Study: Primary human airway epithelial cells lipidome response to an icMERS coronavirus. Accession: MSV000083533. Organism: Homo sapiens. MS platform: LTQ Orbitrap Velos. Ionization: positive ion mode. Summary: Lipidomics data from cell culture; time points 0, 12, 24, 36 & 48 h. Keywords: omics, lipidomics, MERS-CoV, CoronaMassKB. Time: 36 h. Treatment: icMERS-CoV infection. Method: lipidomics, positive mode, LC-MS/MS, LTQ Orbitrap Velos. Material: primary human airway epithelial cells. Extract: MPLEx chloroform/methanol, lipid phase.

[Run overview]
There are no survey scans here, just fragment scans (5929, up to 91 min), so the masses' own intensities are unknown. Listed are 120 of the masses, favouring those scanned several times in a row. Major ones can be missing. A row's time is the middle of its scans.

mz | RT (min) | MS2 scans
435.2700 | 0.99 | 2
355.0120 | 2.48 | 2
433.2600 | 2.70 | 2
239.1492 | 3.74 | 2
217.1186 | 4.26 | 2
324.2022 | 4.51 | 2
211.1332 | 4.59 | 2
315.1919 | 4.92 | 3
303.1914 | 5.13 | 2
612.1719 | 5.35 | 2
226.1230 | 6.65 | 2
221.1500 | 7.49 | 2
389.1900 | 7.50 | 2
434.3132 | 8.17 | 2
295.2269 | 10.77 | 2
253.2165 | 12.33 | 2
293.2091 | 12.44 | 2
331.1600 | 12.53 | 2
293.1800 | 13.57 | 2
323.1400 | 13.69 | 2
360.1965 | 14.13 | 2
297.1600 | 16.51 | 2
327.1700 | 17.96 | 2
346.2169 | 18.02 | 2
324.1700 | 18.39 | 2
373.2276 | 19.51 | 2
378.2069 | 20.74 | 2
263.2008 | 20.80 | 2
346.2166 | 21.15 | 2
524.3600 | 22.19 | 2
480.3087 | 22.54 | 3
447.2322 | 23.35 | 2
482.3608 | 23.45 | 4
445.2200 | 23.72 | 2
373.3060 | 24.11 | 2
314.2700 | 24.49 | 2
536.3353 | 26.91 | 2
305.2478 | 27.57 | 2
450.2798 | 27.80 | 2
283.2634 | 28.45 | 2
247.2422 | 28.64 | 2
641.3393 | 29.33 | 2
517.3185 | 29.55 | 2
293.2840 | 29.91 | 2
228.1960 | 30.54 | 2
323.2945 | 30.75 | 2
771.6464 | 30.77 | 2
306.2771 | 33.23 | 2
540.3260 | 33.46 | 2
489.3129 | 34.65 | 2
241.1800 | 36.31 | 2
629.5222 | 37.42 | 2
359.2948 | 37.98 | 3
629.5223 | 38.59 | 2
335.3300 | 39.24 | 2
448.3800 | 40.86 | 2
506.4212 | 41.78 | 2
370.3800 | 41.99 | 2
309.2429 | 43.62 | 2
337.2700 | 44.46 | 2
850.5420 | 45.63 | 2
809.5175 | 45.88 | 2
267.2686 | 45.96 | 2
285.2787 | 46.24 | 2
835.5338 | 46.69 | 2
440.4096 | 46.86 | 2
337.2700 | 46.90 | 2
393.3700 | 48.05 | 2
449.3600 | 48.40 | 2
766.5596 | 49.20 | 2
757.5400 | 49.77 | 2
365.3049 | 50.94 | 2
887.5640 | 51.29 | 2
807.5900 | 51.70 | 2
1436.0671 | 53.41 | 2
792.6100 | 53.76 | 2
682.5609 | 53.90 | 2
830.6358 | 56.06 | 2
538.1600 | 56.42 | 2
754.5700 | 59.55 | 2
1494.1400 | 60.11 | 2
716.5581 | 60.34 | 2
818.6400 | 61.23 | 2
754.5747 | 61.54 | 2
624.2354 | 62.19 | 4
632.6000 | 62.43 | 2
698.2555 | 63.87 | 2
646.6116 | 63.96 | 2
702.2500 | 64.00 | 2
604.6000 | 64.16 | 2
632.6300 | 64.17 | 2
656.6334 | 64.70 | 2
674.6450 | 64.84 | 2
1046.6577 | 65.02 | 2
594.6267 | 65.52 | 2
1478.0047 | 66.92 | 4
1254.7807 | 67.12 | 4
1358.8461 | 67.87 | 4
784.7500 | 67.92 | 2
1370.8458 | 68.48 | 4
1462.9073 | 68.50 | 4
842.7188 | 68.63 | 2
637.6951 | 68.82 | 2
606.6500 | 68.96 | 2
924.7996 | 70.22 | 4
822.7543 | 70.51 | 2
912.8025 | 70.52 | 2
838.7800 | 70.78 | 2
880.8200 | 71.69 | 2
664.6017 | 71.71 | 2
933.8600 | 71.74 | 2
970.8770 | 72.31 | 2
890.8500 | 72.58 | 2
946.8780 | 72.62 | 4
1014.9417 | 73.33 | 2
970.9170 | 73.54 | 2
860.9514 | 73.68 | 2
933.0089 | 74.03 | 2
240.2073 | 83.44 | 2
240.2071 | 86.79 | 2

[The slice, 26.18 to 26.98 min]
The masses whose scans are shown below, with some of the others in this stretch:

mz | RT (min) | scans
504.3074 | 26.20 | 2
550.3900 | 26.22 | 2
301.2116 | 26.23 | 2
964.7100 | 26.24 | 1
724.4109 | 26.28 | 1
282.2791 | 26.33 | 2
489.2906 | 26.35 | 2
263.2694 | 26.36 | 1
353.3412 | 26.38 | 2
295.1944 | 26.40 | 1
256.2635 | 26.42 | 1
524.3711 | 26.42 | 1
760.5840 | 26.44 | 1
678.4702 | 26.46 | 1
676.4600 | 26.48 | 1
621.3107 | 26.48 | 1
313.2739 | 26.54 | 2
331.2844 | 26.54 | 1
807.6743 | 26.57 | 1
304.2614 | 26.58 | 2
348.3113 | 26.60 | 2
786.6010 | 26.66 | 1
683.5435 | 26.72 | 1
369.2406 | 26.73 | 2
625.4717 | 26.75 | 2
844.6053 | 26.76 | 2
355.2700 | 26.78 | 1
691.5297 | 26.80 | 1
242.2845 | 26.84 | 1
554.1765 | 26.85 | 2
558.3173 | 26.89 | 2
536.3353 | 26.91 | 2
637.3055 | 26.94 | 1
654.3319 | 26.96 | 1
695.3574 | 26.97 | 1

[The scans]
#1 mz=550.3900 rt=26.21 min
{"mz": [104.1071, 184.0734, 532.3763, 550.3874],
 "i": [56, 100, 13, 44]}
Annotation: Likely the lipid LPC 20:1 (C28H56NO7P, [M+H]+). (p = 0.88).
Assigned peaks: m/z 550.3874 C28H57NO7P+ precursor; m/z 532.3763 C28H55NO6P+ (H2O lost); m/z 184.0734 C5H15NO4P+; m/z 104.1071 C5H14NO+

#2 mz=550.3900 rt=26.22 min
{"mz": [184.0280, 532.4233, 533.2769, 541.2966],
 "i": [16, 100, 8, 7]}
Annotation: Composition C28H57NO7P+; not identified further. This scan alone may not settle the call. Much of the strong signal is not assigned to this ion.

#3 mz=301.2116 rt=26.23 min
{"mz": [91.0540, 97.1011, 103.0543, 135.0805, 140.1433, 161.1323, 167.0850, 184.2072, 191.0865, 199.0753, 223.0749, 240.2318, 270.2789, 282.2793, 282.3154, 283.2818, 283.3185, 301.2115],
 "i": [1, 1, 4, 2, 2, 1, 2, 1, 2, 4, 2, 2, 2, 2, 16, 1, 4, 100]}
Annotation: By mass alone: 161.1323 C12H17+, 140.1433 C9H18N+, 97.1011 C7H13+, 91.0540 C7H7+.

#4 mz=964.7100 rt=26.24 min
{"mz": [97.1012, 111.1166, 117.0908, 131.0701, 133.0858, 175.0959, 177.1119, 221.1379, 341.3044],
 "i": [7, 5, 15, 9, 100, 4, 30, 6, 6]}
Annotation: Ion C48H102NO17+, likely [M+NH4]+ of C48H98O17; structure open. (p = 0.82). Class: Organooxygen compounds.
Assigned peaks: m/z 341.3044 C21H41O3+; m/z 221.1379 C10H21O5+; m/z 177.1119 C8H17O4+; m/z 175.0959 C8H15O4+; m/z 133.0858 C6H13O3+; m/z 131.0701 C6H11O3+; m/z 117.0908 C6H13O2+; m/z 111.1166 C8H15+; m/z 97.1012 C7H13+
Structure candidates for C48H98O17 [M+NH4]+, most likely first: CCCCCCCCCCCCCCCCOCCOCCOCCOCCOCCOCCOCCOCCOCCOCCOCCOCCOCCOCCOCCOCCO: 0.47; other: 0.53

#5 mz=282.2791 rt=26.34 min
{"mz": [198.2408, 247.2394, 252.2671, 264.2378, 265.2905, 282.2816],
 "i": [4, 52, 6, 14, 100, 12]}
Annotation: Tentative composition C18H36NO+. Much of the strong signal is not assigned to this ion.

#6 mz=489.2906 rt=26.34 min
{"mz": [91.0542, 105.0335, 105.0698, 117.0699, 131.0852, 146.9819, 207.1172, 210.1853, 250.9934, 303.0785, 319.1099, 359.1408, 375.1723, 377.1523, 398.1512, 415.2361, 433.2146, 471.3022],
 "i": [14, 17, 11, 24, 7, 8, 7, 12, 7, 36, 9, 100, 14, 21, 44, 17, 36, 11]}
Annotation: By mass alone: 131.0852 C10H11+, 117.0699 C9H9+, 105.0698 C8H9+, 91.0542 C7H7+.

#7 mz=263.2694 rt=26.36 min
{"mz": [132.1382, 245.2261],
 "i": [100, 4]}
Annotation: Tentative composition C14H35N2O2+. (p = 0.74).
Assigned peaks: m/z 132.1382 C7H18NO+

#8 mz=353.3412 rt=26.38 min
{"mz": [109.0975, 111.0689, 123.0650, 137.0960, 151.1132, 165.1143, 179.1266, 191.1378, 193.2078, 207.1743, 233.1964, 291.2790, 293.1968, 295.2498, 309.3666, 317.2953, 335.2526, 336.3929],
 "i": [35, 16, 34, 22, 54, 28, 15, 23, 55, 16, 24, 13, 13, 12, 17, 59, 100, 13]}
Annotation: Composition C23H45O2+; not identified further. This scan alone may not settle the call. Much of the strong signal is not assigned to this ion.

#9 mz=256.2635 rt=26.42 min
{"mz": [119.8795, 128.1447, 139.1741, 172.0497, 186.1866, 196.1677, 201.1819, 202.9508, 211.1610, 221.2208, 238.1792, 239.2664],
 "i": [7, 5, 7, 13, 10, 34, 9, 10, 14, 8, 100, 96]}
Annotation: Tentative composition C16H34NO+. Much of the strong signal is not assigned to this ion.

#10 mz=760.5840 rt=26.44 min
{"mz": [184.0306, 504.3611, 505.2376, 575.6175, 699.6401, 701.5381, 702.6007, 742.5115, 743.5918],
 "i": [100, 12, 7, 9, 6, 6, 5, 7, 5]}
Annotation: Tentative composition C42H83NO8P+. (p = 0.86) Class: Glycerophospholipids.

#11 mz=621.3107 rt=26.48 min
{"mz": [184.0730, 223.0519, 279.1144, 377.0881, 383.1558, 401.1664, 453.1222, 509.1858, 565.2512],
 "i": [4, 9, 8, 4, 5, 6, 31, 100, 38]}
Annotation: Tentative composition C33H51O7P2+. This spectrum alone may not be enough to confirm it. (p = 0.54).
Assigned peaks: m/z 565.2512 C29H43O7P2+ (C4H8 lost); m/z 509.1858 C25H35O7P2+; m/z 453.1222 C21H27O7P2+; m/z 401.1664 C19H31O5P2+; m/z 383.1558 C19H29O4P2+; m/z 279.1144 C15H20O3P+; m/z 223.0519 C11H12O3P+

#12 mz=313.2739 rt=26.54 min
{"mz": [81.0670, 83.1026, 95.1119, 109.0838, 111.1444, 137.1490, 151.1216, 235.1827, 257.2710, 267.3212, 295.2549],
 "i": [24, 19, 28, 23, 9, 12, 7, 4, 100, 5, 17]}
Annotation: Composition C19H37O3+; not identified further. This scan alone may not settle the call. Much of the strong signal is not assigned to this ion.

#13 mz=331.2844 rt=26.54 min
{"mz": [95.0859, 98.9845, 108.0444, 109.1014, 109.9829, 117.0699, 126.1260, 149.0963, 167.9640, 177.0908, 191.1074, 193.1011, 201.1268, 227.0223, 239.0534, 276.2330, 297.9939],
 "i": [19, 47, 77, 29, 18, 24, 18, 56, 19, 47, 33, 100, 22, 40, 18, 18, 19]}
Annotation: Composition C19H39O4+; not identified further. This scan alone may not settle the call.

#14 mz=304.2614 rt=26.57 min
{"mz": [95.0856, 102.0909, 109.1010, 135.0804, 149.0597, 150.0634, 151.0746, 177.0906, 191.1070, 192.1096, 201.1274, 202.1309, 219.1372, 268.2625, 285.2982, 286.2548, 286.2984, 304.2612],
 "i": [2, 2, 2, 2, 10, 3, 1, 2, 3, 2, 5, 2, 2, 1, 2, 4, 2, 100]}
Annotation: By mass alone: 109.1010 C8H13+, 95.0856 C7H11+.

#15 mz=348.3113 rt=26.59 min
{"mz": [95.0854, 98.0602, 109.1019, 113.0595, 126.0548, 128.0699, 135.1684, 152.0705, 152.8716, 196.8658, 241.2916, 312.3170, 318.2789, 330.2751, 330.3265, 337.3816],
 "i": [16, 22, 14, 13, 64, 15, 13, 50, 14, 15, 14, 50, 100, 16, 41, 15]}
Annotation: By mass alone: 109.1019 C8H13+, 95.0854 C7H11+.

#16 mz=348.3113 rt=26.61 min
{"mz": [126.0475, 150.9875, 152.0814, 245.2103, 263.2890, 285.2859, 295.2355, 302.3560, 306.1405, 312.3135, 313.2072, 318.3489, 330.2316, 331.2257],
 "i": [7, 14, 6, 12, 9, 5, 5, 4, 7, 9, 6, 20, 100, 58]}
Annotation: Tentative composition C19H42NO4+. This scan alone may not settle the call. Much of the strong signal is not assigned to this ion.

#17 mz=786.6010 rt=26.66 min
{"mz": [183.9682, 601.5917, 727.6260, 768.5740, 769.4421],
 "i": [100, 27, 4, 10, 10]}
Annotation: Tentative composition C44H85NO8P+. Much of the strong signal is not assigned to this ion.

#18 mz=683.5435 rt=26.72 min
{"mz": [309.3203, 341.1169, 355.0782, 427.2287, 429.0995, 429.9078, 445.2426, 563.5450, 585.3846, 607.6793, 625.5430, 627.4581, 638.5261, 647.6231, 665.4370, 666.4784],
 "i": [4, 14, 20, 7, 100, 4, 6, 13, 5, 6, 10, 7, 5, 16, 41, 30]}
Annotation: Tentative composition C38H76NaO8+. This ion alone may not settle the call. Much of the strong signal is not assigned to this ion.

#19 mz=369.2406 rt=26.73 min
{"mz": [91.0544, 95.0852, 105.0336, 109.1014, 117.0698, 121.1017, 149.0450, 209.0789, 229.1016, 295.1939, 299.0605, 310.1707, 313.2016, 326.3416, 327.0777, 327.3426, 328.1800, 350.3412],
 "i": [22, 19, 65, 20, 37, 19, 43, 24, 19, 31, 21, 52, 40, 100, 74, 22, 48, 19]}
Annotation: By mass alone: 121.1017 C9H13+, 117.0698 C9H9+, 109.1014 C8H13+, 95.0852 C7H11+, 91.0544 C7H7+. Often a marker: 91.0544 (benzyl or tropylium); isomers are possible.

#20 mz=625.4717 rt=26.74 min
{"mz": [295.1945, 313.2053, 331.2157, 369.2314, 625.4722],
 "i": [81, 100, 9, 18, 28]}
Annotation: Ranked ion formulas (unconfirmed): C33H71O6P2+, score 0.66. The first would be C33H70O6P2 as [M+H]+. Under C33H71O6P2+: peaks explained: 369.2314 C17H39O4P2+, 331.2157 C14H37O4P2+, 313.2053 C14H35O3P2+.

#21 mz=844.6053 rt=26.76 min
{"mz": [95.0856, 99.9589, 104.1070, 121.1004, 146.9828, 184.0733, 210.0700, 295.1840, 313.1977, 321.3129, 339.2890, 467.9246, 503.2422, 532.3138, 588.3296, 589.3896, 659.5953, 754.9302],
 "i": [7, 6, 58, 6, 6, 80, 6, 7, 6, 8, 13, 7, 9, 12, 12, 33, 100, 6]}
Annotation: Tentatively the lipid PS 40:2 (C46H86NO10P, [M+H]+). This scan alone may not settle the call. (p = 0.68).
Assigned peaks: m/z 659.5953 C43H79O4+; m/z 589.3896 C31H58O8P+; m/z 588.3296 C29H51NO9P+; m/z 503.2422 C24H40O9P+; m/z 339.2890 C21H39O3+; m/z 184.0733 C5H15NO4P+; m/z 121.1004 C9H13+; m/z 104.1070 C5H14NO+; m/z 95.0856 C7H11+

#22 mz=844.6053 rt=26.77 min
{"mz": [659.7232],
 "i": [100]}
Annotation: Tentative composition C46H87NO10P+. This scan alone may not settle the call. Much of the strong signal is not assigned to this ion.

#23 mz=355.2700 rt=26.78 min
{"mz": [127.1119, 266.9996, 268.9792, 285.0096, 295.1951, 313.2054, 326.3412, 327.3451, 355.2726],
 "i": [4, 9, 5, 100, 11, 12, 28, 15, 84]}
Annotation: Reads as siloxane background ion. (p = 0.95)

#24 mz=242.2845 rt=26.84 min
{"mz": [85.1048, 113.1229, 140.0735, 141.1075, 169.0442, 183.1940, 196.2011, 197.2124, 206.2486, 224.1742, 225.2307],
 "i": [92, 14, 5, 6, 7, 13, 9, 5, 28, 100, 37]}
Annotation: Tentative composition C16H36N+. Much of the strong signal is not assigned to this ion.

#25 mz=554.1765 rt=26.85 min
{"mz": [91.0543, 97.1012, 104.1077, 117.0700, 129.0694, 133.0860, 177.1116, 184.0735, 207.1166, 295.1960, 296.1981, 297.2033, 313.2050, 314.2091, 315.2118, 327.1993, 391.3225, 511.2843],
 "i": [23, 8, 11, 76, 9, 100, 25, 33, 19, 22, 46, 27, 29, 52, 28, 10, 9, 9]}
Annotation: By mass alone: 129.0694 C10H9+, 117.0700 C9H9+, 104.1077 C5H14NO+, 97.1012 C7H13+, 91.0543 C7H7+. Often a marker: 91.0543 (benzyl or tropylium); isomers are possible.

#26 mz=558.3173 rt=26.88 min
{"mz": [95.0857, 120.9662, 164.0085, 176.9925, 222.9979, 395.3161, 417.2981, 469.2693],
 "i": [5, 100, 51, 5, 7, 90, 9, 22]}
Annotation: Composition C26H50NNaO8P+; not identified further. (p = 1.00). Class: Glycerophospholipids.
Assigned peaks: m/z 417.2981 C24H42NaO4+; m/z 395.3161 C24H43O4+; m/z 222.9979 C4H9NaO7P+; m/z 176.9925 C3H7NaO5P+; m/z 164.0085 C2H8NNaO4P+; m/z 95.0857 C7H11+

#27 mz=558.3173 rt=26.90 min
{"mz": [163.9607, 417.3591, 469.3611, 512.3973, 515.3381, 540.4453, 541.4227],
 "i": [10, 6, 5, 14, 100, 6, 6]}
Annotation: Composition C26H50NNaO8P+; not identified further. This scan alone may not settle the call.

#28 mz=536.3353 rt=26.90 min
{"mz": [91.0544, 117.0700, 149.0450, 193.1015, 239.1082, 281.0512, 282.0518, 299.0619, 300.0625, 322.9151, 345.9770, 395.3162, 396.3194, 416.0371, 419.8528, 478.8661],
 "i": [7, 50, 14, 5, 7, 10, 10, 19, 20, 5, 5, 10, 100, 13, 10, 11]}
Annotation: Tentative composition C26H51NO8P+. This scan alone may not settle the call.

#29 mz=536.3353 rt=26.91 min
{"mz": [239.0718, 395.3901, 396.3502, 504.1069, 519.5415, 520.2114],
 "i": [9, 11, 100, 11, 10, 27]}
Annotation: Tentative composition C26H51NO8P+. This scan alone may not settle the call. (p = 0.77).
Assigned peaks: m/z 239.0718 C15H11O3+

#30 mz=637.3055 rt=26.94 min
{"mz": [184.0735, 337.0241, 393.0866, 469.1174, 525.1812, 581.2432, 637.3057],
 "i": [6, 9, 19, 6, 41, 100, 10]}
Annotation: Ranked ion formulas (unconfirmed): C29H49O15+, score 0.68. The first would be C29H48O15 as [M+H]+. Under C29H49O15+: assigned product ions: 581.2432 C25H41O15+, 525.1812 C21H33O15+, 469.1174 C17H25O15+, 393.0866 C11H21O15+. Mass differences fit C4H8 to 581.2432.

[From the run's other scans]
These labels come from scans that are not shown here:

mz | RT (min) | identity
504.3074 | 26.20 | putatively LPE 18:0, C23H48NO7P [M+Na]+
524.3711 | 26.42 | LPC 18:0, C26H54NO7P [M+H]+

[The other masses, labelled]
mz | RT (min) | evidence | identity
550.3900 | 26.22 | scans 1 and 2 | likely LPC 20:1, C28H56NO7P [M+H]+
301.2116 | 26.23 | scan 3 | unknown
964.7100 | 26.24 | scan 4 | probably C48H98O17 [M+NH4]+
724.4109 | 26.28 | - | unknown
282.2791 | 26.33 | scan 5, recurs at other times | tentatively C18H36NO+ (the spectrum may be mixed) (perhaps background, or a peak's tail)
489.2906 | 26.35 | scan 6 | unknown
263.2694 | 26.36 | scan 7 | tentatively C14H35N2O2+
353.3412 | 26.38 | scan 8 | probably C23H45O2+ (the spectrum may be mixed)
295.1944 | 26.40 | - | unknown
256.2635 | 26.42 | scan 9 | tentatively C16H34NO+ (the spectrum may be mixed)
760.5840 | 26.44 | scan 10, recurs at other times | tentatively C42H83NO8P+ (perhaps background, or a peak's tail)
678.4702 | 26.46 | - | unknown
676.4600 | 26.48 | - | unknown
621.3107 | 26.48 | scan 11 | tentatively C33H51O7P2+
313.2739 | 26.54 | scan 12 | probably C19H37O3+ (the spectrum may be mixed)
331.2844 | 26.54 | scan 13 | probably C19H39O4+
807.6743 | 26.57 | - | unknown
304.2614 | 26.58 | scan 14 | unknown
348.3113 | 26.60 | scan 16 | tentatively C19H42NO4+ (the spectrum may be mixed)
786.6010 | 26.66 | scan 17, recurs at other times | tentatively C44H85NO8P+ (the spectrum may be mixed) (perhaps background, or a peak's tail)
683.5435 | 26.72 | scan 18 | tentatively C38H76NaO8+ (the spectrum may be mixed)
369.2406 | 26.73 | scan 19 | unknown
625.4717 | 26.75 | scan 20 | unknown
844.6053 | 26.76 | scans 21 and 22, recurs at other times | tentatively PS 40:2, C46H86NO10P [M+H]+ (perhaps background, or a peak's tail)
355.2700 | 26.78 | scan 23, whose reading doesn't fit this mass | unknown
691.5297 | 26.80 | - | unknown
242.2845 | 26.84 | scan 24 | tentatively C16H36N+ (the spectrum may be mixed)
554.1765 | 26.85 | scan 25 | unknown
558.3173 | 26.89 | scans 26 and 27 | C26H50NNaO8P+
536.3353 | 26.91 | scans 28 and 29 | tentatively C26H51NO8P+
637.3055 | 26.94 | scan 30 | unknown
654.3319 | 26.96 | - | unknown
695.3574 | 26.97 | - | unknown